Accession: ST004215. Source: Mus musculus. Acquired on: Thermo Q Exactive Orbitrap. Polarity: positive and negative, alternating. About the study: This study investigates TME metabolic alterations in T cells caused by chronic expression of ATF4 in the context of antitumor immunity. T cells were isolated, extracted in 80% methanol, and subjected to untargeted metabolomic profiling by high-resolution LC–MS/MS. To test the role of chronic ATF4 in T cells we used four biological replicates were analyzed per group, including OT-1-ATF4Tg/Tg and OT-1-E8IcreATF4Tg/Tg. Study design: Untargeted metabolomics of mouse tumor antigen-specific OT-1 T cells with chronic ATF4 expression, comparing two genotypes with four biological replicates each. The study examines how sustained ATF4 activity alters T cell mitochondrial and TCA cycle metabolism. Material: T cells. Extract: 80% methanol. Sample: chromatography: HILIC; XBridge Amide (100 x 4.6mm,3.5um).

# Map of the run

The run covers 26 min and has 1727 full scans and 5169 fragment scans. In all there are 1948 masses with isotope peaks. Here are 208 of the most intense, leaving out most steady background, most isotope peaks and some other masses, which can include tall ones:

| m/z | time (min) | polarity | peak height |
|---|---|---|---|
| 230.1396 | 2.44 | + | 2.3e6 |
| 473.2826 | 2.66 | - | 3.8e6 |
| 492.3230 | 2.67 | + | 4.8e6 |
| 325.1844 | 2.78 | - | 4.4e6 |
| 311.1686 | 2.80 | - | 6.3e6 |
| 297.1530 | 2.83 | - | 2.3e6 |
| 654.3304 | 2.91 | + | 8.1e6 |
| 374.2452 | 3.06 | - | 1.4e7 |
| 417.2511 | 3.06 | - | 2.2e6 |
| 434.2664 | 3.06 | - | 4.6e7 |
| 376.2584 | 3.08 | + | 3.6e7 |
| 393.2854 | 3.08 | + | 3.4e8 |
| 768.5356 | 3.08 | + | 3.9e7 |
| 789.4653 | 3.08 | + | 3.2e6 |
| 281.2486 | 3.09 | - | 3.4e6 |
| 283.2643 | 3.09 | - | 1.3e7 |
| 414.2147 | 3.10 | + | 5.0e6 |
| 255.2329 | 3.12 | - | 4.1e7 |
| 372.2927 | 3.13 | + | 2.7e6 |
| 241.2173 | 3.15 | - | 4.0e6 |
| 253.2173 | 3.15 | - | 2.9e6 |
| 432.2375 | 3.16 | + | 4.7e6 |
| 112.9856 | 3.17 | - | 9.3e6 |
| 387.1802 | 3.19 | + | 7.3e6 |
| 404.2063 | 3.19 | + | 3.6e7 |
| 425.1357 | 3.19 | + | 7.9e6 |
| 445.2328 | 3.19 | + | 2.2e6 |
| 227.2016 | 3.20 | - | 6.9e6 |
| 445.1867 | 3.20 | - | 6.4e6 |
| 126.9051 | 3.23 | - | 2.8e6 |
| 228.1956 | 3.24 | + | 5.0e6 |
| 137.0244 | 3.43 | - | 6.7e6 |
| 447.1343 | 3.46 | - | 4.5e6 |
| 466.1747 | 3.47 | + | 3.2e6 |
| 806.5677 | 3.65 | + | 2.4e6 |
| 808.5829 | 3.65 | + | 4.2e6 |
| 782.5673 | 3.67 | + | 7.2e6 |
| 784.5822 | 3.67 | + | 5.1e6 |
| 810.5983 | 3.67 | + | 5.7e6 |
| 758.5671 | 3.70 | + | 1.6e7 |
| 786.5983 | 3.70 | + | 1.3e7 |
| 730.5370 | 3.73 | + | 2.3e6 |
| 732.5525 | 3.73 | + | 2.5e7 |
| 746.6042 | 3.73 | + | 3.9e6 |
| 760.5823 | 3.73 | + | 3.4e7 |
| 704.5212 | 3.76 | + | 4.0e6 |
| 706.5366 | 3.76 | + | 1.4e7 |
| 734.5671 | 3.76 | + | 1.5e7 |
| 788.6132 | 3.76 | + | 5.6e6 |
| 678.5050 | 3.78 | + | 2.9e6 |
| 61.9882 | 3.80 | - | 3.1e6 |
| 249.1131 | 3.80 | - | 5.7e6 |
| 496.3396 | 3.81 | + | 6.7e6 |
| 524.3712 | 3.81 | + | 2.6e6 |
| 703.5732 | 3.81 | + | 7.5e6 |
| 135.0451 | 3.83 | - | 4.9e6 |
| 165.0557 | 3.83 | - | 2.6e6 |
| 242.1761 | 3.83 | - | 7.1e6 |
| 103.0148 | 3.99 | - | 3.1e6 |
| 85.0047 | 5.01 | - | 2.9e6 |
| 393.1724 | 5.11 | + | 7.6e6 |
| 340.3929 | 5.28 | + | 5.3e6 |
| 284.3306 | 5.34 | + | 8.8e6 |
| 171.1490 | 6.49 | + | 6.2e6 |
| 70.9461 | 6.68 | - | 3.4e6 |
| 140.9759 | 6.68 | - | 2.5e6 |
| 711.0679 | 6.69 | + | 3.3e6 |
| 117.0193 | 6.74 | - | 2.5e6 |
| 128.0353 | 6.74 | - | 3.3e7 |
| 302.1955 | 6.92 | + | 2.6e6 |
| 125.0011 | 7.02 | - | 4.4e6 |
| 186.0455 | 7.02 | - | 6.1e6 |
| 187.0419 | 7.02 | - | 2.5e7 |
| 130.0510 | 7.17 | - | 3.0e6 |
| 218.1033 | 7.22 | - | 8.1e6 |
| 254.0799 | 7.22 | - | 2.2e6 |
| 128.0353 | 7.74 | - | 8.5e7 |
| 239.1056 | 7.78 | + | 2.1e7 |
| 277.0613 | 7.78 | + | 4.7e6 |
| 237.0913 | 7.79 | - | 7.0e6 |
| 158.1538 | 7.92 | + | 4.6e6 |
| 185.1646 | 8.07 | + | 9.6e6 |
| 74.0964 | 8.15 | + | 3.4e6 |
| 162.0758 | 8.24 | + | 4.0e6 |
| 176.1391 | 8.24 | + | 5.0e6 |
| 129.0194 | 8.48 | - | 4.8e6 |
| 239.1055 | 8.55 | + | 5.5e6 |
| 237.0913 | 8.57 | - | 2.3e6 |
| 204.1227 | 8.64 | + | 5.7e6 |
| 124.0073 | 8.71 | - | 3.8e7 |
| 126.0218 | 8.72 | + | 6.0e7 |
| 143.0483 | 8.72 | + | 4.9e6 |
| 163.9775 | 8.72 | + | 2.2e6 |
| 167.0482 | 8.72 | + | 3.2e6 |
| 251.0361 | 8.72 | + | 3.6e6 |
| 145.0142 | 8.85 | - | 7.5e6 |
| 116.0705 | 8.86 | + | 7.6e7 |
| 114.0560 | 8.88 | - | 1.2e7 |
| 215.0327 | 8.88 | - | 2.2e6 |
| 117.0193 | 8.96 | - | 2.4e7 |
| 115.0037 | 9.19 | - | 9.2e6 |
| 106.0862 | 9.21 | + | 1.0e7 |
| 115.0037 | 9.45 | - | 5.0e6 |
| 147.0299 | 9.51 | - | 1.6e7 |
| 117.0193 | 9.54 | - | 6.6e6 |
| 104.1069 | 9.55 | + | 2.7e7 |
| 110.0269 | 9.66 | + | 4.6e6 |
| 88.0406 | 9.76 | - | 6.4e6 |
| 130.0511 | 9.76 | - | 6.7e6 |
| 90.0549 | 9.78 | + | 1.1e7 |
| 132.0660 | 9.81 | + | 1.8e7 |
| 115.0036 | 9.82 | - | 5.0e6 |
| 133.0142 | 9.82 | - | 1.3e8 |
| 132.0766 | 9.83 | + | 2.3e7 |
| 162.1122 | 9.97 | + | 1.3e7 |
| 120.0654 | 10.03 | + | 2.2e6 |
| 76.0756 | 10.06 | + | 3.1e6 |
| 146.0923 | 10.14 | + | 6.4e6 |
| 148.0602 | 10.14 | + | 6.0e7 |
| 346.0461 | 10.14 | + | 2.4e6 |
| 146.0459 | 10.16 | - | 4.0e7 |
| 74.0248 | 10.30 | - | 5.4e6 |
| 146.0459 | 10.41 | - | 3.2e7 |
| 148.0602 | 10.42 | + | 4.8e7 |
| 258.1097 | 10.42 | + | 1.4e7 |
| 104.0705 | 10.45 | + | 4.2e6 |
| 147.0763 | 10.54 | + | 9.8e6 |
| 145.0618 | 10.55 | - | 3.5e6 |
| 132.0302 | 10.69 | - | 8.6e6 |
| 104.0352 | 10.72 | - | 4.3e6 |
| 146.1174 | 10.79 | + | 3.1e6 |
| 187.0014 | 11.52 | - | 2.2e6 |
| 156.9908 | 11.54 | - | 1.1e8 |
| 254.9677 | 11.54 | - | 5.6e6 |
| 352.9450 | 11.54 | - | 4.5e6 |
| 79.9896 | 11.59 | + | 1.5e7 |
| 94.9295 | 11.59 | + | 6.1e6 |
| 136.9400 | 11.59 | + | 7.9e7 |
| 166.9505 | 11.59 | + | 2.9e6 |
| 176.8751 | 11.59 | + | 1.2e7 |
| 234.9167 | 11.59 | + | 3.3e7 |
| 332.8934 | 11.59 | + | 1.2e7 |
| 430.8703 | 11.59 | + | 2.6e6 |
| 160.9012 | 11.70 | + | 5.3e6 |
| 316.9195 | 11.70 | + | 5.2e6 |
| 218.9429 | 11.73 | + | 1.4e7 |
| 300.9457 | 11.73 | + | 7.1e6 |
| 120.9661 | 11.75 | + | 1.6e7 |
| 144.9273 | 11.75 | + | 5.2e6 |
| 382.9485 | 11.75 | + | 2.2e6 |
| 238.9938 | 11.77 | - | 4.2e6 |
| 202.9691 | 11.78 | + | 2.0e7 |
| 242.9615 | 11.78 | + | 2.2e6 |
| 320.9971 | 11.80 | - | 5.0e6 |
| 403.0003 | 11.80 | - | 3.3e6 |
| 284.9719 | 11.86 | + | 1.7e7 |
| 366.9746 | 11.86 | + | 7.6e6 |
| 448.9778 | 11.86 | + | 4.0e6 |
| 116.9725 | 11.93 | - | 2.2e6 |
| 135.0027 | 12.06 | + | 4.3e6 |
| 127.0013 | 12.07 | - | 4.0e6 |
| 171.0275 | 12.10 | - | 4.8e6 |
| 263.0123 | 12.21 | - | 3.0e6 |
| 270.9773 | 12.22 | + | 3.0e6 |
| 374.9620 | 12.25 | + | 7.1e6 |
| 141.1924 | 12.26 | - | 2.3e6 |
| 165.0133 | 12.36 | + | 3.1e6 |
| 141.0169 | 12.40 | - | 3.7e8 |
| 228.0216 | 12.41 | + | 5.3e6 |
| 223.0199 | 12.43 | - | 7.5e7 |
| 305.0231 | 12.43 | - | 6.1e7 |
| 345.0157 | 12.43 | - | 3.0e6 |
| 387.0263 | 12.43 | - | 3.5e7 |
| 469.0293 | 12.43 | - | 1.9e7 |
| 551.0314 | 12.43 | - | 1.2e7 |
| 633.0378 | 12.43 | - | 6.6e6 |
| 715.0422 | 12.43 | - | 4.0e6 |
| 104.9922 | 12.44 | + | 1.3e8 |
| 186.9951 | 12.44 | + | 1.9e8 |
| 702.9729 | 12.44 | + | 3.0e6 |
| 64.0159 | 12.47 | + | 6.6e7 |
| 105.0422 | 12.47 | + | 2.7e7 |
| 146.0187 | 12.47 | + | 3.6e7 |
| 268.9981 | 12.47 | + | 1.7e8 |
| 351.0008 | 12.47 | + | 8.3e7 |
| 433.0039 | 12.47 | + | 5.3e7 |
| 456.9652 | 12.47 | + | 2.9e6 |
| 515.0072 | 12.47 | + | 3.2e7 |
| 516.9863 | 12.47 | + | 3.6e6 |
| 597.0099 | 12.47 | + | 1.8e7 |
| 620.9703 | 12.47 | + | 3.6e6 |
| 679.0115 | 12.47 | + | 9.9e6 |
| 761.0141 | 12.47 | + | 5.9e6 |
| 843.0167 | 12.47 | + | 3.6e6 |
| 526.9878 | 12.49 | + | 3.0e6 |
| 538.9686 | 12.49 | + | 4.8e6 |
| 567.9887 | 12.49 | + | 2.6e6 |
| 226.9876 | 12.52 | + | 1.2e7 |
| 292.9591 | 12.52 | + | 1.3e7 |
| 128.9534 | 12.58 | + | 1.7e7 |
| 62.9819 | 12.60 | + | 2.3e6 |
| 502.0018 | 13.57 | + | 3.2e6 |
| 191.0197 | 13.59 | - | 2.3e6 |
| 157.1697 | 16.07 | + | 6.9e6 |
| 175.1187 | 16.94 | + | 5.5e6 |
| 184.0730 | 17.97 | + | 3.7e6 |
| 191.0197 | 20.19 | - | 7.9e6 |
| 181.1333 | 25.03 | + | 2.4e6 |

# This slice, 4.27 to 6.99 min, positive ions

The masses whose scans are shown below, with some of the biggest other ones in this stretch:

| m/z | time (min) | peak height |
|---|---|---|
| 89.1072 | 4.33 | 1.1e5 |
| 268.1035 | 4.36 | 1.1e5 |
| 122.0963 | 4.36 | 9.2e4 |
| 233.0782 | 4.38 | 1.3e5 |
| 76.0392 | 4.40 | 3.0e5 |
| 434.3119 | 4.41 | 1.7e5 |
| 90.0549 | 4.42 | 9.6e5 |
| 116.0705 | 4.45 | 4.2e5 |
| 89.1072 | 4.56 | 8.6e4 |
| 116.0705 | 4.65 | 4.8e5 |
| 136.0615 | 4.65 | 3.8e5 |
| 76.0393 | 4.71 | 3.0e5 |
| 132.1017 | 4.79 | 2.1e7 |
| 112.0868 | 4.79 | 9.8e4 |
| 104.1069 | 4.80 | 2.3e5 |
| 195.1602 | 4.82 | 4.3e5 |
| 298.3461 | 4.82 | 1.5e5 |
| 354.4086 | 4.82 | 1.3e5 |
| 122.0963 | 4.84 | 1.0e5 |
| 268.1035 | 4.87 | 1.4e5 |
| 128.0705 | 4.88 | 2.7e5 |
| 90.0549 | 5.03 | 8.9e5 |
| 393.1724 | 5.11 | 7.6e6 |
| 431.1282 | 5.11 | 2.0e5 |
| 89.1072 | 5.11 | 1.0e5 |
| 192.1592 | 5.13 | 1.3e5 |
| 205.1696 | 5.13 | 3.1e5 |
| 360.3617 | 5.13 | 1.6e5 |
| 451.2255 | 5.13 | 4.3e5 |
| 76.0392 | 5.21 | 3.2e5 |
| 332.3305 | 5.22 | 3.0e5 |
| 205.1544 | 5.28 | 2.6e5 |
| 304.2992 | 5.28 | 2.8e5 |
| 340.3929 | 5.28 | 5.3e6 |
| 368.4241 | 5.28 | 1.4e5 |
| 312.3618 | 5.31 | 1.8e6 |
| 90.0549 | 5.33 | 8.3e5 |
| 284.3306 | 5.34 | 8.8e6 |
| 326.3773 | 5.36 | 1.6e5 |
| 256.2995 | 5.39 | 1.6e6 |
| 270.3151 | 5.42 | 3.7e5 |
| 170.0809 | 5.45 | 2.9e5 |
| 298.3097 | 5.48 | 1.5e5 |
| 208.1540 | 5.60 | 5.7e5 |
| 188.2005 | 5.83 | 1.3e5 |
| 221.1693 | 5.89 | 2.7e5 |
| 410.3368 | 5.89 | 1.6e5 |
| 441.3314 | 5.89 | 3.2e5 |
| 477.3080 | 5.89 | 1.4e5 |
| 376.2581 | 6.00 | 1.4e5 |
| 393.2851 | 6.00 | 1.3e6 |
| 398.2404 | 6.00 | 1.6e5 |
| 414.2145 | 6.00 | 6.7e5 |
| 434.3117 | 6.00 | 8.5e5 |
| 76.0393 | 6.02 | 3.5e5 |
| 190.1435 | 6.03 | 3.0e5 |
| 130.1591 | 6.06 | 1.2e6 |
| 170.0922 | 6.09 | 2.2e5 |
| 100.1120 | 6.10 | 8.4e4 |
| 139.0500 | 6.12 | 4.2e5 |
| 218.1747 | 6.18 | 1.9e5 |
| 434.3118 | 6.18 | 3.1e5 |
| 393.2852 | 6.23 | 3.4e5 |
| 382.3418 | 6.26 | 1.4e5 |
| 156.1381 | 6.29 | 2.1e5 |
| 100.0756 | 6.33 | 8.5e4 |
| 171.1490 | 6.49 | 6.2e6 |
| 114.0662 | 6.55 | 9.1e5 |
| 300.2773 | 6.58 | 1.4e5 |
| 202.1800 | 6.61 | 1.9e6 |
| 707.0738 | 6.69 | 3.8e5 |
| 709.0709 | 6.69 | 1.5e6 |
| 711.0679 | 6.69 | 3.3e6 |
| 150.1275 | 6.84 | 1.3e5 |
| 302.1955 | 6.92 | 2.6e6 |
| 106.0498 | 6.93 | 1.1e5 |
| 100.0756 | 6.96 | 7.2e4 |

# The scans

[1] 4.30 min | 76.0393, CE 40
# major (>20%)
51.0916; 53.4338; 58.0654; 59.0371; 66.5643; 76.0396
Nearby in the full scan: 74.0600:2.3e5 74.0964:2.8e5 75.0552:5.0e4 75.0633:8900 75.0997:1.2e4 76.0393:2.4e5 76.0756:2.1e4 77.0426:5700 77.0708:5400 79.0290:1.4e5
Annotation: Ion formula probably C2H6NO2+. A better scan would help confirm this. Much of the strong signal is not assigned to this ion.

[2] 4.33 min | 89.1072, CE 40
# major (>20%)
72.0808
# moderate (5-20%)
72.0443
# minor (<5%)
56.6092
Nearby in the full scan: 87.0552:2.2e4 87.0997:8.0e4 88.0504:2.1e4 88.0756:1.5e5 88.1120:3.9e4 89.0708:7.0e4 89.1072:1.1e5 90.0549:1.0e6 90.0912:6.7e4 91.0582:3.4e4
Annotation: C4H13N2+; most likely C4H12N2 as [M+H]+. No structure assigned. Likely class: Organonitrogen compounds.
Peak formulas, by exact mass:
  72.0808: C4H10N+ loss of NH3
Candidates for C4H12N2 [M+H]+, with the chance of each:
  0.11 Putrescine, NCCCCN
  0.03 1,1-Dimethylethylenediamine, CN(C)CCN
  0.86 not listed

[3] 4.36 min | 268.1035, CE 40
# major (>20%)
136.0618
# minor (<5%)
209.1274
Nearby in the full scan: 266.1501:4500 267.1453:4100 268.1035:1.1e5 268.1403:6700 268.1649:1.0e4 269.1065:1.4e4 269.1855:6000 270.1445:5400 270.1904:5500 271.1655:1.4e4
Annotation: Ion formula probably C10H14N5O4+.
Peak formulas, by exact mass:
  136.0618: C5H6N5+
Candidates for C10H13N5O4 [M+H]+, with the chance of each:
  0.12 2-(hydroxymethyl)-5-(2-imino-1H-purin-9-yl)oxolane-3,4-diol, N=c1nc2c(c[nH]1)ncn2C1OC(CO)C(O)C1O
  0.06 Adenosine, Nc1ncnc2c1ncn2C1OC(CO)C(O)C1O
  0.82 not listed

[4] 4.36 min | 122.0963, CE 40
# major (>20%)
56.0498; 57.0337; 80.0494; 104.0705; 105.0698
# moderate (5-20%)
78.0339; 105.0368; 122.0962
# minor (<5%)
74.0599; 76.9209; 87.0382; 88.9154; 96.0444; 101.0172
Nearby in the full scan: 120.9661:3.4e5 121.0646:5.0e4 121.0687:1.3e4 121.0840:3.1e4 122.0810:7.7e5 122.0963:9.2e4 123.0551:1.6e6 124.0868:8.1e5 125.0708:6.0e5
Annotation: Composition C8H12N+; not identified further. The spectrum may be mixed.
Peak formulas, by exact mass:
  56.0498: C3H6N+ loss of C5H6
  78.0339: C5H4N+ loss of C3H8
  80.0494: C5H6N+ loss of C3H6
  105.0698: C8H9+ loss of NH3
  122.0962: C8H12N+ (precursor)
Candidates for C8H11N [M+H]+, with the chance of each:
  0.26 Phenethylamine, NCCc1ccccc1
  0.74 not listed

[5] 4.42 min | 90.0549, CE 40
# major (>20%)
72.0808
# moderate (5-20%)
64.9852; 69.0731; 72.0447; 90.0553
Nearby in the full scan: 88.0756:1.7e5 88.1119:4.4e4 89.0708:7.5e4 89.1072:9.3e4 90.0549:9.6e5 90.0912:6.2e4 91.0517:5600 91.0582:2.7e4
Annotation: Ion formula probably C3H8NO2+. Much of the strong signal is not assigned to this ion.

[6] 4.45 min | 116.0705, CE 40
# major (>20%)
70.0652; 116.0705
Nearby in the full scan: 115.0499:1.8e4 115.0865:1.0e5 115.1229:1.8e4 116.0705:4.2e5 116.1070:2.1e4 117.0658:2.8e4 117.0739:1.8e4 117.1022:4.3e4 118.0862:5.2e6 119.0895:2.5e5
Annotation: [M+H]+ of C5H9NO2; probably Proline, O=C(O)C1CCCN1 or a near isomer. Likely class: Carboxylic acids and derivatives.
Peak formulas, by exact mass:
  70.0652: C4H8N+ loss of CH2O2
  116.0705: C5H10NO2+ (precursor)
Candidates for C5H9NO2 [M+H]+, with the chance of each:
  0.49 Proline, O=C(O)C1CCCN1
  0.51 not listed

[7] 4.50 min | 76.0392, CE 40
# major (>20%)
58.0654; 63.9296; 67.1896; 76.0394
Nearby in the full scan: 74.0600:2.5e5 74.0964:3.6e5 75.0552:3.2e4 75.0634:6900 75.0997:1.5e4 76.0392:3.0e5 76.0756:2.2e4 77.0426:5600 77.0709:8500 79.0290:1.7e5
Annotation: Ion formula probably C2H6NO2+. A better scan would help confirm this. Much of the strong signal is not assigned to this ion.

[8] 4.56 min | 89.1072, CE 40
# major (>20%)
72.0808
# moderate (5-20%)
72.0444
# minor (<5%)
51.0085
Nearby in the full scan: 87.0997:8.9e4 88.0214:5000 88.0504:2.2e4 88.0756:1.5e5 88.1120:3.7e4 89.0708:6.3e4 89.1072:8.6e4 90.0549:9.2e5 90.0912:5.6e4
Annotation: C4H13N2+; most likely C4H12N2 as [M+H]+. No structure assigned. Likely class: Organonitrogen compounds.
Peak formulas, by exact mass:
  72.0808: C4H10N+ loss of NH3
Candidates for C4H12N2 [M+H]+, with the chance of each:
  0.36 Putrescine, NCCCCN
  0.05 1,1-Dimethylethylenediamine, CN(C)CCN
  0.59 not listed

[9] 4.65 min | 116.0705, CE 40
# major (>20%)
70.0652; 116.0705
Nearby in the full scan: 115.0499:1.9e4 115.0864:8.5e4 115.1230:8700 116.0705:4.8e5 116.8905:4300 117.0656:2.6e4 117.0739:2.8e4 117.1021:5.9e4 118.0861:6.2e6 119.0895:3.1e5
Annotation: C5H10NO2+; most likely C5H9NO2 as [M+H]+. No structure assigned. Likely class: Carboxylic acids and derivatives.
Peak formulas, by exact mass:
  70.0652: C4H8N+ loss of CH2O2
  116.0705: C5H10NO2+ (precursor)
Candidates for C5H9NO2 [M+H]+, with the chance of each:
  0.36 Proline, O=C(O)C1CCCN1
  0.03 Allylglycine, C=CCC(N)C(=O)O
  0.61 not listed

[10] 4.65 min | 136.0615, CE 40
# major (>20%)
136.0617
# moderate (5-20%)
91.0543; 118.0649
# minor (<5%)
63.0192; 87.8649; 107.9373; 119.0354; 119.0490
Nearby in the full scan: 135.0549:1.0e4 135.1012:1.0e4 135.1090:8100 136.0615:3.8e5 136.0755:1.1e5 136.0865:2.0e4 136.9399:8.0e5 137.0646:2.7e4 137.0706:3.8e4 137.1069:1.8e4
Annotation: Composition C5H6N5+; not identified further.

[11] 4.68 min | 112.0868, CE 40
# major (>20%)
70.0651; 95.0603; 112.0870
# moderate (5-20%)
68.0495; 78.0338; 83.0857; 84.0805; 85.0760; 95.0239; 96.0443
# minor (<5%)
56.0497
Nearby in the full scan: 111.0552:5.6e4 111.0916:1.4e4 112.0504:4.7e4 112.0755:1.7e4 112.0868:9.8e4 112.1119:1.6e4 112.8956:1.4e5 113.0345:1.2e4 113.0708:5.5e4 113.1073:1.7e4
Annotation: C5H10N3+; most likely C5H9N3 as [M+H]+. No structure assigned.
Peak formulas, by exact mass:
  56.0497: C3H6N+ loss of C2H4N2
  68.0495: C4H6N+ loss of CH4N2
  70.0651: C4H8N+ loss of CH2N2
  85.0760: C4H9N2+ loss of HCN
  95.0603: C5H7N2+ loss of NH3
  112.0870: C5H10N3+ (precursor)
Candidates for C5H9N3 [M+H]+, with the chance of each:
  0.24 Histamine, NCCc1c[nH]cn1
  0.13 2,5-dihydropyrrole-1-carboximidamide, N=C(N)N1CC=CC1
  0.63 not listed

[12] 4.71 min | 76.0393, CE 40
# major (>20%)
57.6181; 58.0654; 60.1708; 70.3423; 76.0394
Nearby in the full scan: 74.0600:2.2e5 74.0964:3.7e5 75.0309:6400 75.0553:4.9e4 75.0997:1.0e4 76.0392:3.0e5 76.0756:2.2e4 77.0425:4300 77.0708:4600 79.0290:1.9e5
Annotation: Ion formula probably C2H6NO2+. A better scan would help confirm this. Much of the strong signal is not assigned to this ion.

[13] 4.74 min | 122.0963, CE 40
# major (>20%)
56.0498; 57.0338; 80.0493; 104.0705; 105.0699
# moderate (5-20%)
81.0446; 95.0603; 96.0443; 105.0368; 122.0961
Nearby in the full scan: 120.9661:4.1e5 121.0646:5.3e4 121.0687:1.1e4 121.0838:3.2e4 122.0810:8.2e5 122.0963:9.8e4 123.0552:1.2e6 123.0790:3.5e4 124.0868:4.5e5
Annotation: Composition C8H12N+; not identified further. The spectrum may be mixed.
Peak formulas, by exact mass:
  56.0498: C3H6N+ loss of C5H6
  80.0493: C5H6N+ loss of C3H6
  105.0699: C8H9+ loss of NH3
  122.0961: C8H12N+ (precursor)
Candidates for C8H11N [M+H]+, with the chance of each:
  0.26 Phenethylamine, NCCc1ccccc1
  0.74 not listed

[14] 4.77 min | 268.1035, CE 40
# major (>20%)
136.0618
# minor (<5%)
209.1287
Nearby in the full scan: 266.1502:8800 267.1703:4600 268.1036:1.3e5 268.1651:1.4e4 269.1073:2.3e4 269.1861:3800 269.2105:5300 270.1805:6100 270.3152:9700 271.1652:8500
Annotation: Composition C10H14N5O4+; not identified further.
Peak formulas, by exact mass:
  136.0618: C5H6N5+
Candidates for C10H13N5O4 [M+H]+, with the chance of each:
  0.30 Adenosine, Nc1ncnc2c1ncn2C1OC(CO)C(O)C1O
  0.05 2-(hydroxymethyl)-5-(2-imino-1H-purin-9-yl)oxolane-3,4-diol, N=c1nc2c(c[nH]1)ncn2C1OC(CO)C(O)C1O
  0.65 not listed

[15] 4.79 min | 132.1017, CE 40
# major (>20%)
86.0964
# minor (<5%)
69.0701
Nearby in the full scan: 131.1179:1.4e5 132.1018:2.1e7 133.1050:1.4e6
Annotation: C6H14NO2+; most likely C6H13NO2 as [M+H]+. No structure assigned. Likely class: Carboxylic acids and derivatives.
Peak formulas, by exact mass:
  69.0701: C5H9+ loss of CH5NO2
  86.0964: C5H12N+ loss of CH2O2
Candidates for C6H13NO2 [M+H]+, with the chance of each:
  0.36 Leucine, CC(C)CC(N)C(=O)O
  0.09 Isoleucine, CCC(C)C(N)C(=O)O
  0.03 Norleucine, CCCCC(N)C(=O)O
  0.52 not listed

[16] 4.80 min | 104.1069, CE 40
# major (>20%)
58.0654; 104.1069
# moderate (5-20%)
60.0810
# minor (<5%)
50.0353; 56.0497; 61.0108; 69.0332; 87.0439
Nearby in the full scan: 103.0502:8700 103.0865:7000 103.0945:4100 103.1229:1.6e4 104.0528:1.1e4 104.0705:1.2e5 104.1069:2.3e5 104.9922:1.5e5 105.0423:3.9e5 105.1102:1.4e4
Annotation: [M]+ of C5H14NO; a weak lead is Choline, C[N+](C)(C)CCO or something close to it. Likely class: Organonitrogen compounds.
Peak formulas, by exact mass:
  56.0497: C3H6N+
  58.0654: C3H8N+ loss of C2H6O
  60.0810: C3H10N+ loss of C2H4O
  104.1069: C5H14NO+ (precursor)
Candidates for C5H14NO [M]+, with the chance of each:
  0.45 Choline, C[N+](C)(C)CCO
  0.55 not listed

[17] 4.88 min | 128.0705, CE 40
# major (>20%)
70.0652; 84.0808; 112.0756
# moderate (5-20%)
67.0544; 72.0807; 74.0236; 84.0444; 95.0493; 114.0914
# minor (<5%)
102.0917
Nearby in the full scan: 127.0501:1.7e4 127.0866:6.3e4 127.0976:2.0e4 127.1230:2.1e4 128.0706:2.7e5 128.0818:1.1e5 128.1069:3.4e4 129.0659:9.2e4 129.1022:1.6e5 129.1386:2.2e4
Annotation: Ion formula probably C6H10NO2+.
Peak formulas, by exact mass:
  67.0544: C5H7+ loss of CH3NO2
  70.0652: C4H8N+ loss of C2H2O2
  72.0807: C4H10N+ loss of C2O2
  74.0236: C2H4NO2+ loss of C4H6
  84.0444: C4H6NO+ loss of C2H4O
  84.0808: C5H10N+ loss of CO2

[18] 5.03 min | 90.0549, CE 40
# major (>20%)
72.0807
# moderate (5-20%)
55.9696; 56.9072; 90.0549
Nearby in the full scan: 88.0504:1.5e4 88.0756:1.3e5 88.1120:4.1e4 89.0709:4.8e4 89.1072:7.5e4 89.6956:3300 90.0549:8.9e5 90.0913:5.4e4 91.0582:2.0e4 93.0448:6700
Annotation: Ion formula probably C3H8NO2+. Much of the strong signal is not assigned to this ion.

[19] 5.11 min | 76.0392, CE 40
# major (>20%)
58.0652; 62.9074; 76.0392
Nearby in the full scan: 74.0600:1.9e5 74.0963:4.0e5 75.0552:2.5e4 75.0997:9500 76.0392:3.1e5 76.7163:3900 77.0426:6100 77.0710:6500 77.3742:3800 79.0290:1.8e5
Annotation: Composition C2H6NO2+; not identified further. A better scan would help confirm this. Much of the strong signal is not assigned to this ion.

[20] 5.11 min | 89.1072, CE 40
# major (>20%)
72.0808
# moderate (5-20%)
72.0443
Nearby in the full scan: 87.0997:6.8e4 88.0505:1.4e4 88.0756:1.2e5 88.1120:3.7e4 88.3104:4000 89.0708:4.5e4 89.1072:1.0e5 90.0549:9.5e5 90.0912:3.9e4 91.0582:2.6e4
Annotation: C4H13N2+; most likely C4H12N2 as [M+H]+. No structure assigned. Likely class: Organonitrogen compounds.
Peak formulas, by exact mass:
  72.0808: C4H10N+ loss of NH3
Candidates for C4H12N2 [M+H]+, with the chance of each:
  0.16 Putrescine, NCCCCN
  0.05 N-Ethylethylenediamine, CCNCCN
  0.05 3-aminopropyl(methanidyl)azanium, [CH2-][NH2+]CCCN
  0.04 1,1-Dimethylethylenediamine, CN(C)CCN
  0.70 not listed

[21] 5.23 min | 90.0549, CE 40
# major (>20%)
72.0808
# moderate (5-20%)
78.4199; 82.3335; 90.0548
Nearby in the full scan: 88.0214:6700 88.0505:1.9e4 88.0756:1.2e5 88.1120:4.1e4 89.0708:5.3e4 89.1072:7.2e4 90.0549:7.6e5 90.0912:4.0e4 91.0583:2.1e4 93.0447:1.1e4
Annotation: Composition C3H8NO2+; not identified further. A better scan would help confirm this. Much of the strong signal is not assigned to this ion.

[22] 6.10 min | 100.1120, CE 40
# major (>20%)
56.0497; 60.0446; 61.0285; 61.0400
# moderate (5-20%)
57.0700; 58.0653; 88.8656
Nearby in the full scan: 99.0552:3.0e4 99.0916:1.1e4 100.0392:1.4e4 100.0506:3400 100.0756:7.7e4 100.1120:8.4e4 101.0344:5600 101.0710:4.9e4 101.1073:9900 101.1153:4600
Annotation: Ion formula probably C6H14N+. This spectrum alone may not be enough to confirm it. Much of the strong signal is not assigned to this ion. The spectrum may be mixed.

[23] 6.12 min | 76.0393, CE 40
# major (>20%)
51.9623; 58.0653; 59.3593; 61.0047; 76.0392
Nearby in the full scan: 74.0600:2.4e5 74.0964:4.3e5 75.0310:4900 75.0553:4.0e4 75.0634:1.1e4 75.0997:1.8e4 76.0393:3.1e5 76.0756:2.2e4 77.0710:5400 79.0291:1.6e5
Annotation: Ion formula probably C2H6NO2+. Much of the strong signal is not assigned to this ion.

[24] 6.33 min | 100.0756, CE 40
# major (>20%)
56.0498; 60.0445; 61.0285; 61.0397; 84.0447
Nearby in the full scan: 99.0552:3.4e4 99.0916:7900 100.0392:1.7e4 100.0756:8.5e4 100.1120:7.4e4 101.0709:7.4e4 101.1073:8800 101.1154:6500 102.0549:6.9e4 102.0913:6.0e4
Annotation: Composition C5H10NO+; not identified further. Much of the strong signal is not assigned to this ion. The spectrum may be mixed.

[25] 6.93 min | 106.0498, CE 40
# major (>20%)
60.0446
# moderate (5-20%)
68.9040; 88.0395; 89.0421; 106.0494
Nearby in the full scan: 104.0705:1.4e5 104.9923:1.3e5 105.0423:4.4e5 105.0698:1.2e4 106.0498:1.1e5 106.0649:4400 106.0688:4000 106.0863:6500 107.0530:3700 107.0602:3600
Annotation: [M+H]+ of C3H7NO3; best candidate, uncertain: SERINE, NC(CO)C(=O)O. Likely class: Carboxylic acids and derivatives.
Peak formulas, by exact mass:
  60.0446: C2H6NO+ loss of CH2O2
  88.0395: C3H6NO2+ loss of H2O
  106.0494: C3H8NO3+ (precursor)
Candidates for C3H7NO3 [M+H]+, with the chance of each:
  0.51 SERINE, NC(CO)C(=O)O
  0.49 not listed

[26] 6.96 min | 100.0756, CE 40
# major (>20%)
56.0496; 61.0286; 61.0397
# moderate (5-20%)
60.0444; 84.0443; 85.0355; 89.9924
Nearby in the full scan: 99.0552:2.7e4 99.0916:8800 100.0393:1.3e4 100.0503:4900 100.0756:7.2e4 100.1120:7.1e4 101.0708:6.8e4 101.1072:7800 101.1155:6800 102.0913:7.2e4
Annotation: Ion formula probably C5H10NO+. Much of the strong signal is not assigned to this ion. The spectrum may be mixed.

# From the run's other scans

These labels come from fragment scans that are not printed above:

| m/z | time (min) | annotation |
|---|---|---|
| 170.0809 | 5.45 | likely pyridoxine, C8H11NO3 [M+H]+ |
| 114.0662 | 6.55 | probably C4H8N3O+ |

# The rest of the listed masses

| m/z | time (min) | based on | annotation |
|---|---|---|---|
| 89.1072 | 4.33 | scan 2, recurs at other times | probably C4H12N2 [M+H]+ (perhaps background, or a peak's tail) |
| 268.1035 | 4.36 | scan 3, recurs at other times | tentatively C10H14N5O4+ (perhaps background, or a peak's tail) |
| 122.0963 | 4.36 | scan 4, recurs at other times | C8H12N+ (the spectrum may be mixed) (perhaps background, or a peak's tail) |
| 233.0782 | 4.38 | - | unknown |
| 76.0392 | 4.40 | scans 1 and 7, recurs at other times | tentatively C2H6NO2+ (the spectrum may be mixed) (perhaps background, or a peak's tail) |
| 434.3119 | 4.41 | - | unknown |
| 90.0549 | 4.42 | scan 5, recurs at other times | tentatively C3H8NO2+ (the spectrum may be mixed) (perhaps background, or a peak's tail) |
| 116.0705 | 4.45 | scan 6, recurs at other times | likely Proline or an isomer, C5H9NO2 [M+H]+ (perhaps background, or a peak's tail) |
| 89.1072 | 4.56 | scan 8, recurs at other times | probably C4H12N2 [M+H]+ (perhaps background, or a peak's tail) |
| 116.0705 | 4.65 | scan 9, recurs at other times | probably C5H9NO2 [M+H]+ (perhaps background, or a peak's tail) |
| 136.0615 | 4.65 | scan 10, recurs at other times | probably C5H6N5+ (perhaps background, or a peak's tail) |
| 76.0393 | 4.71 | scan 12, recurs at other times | tentatively C2H6NO2+ (the spectrum may be mixed) (perhaps background, or a peak's tail) |
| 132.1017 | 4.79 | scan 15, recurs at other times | probably C6H13NO2 [M+H]+ (perhaps background, or a peak's tail) |
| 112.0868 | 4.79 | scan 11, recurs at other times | probably C5H9N3 [M+H]+ (perhaps background, or a peak's tail) |
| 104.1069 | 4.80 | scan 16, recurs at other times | tentatively Choline or an isomer, C5H14NO [M]+ (perhaps background, or a peak's tail) |
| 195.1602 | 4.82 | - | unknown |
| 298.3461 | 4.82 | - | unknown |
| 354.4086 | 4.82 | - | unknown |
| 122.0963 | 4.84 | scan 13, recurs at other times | C8H12N+ (the spectrum may be mixed) (perhaps background, or a peak's tail) |
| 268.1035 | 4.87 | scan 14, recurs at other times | C10H14N5O4+ (perhaps background, or a peak's tail) |
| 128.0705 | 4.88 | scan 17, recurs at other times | tentatively C6H10NO2+ (perhaps background, or a peak's tail) |
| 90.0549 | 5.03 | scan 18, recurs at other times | tentatively C3H8NO2+ (the spectrum may be mixed) (perhaps background, or a peak's tail) |
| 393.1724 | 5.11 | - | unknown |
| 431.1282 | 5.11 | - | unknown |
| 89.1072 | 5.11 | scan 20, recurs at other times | probably C4H12N2 [M+H]+ (perhaps background, or a peak's tail) |
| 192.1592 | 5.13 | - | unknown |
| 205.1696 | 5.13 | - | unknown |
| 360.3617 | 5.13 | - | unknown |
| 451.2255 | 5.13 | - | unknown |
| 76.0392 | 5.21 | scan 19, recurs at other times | probably C2H6NO2+ (the spectrum may be mixed) (perhaps background, or a peak's tail) |
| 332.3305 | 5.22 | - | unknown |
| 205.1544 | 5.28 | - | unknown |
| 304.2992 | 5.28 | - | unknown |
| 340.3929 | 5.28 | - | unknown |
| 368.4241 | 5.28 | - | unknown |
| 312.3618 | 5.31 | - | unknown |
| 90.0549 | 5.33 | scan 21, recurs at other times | probably C3H8NO2+ (the spectrum may be mixed) (perhaps background, or a peak's tail) |
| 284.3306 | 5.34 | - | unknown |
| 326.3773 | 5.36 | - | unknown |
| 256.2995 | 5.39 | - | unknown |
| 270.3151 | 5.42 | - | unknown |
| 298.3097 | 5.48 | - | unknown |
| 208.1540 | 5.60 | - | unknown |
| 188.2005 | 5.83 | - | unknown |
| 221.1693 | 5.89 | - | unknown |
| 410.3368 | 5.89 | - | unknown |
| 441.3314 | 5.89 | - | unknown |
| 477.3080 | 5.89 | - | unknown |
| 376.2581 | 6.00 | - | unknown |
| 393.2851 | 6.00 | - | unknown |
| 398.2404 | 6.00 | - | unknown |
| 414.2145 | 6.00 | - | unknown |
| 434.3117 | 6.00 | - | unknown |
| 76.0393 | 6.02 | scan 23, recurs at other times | tentatively C2H6NO2+ (the spectrum may be mixed) (perhaps background, or a peak's tail) |
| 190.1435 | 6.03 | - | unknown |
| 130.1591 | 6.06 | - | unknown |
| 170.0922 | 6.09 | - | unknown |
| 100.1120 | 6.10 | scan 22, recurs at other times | tentatively C6H14N+ (the spectrum may be mixed) (perhaps background, or a peak's tail) |
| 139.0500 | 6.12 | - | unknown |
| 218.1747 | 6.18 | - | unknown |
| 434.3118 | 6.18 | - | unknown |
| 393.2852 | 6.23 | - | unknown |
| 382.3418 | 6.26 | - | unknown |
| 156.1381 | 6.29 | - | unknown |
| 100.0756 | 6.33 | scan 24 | probably C5H10NO+ (the spectrum may be mixed) |
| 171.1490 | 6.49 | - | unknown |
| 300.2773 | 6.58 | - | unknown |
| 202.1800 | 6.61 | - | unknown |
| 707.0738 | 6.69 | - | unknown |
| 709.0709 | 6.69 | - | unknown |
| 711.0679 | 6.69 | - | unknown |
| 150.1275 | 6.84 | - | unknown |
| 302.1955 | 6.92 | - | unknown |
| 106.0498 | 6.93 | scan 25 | tentatively SERINE, C3H7NO3 [M+H]+ |
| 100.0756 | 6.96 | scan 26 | tentatively C5H10NO+ (the spectrum may be mixed) |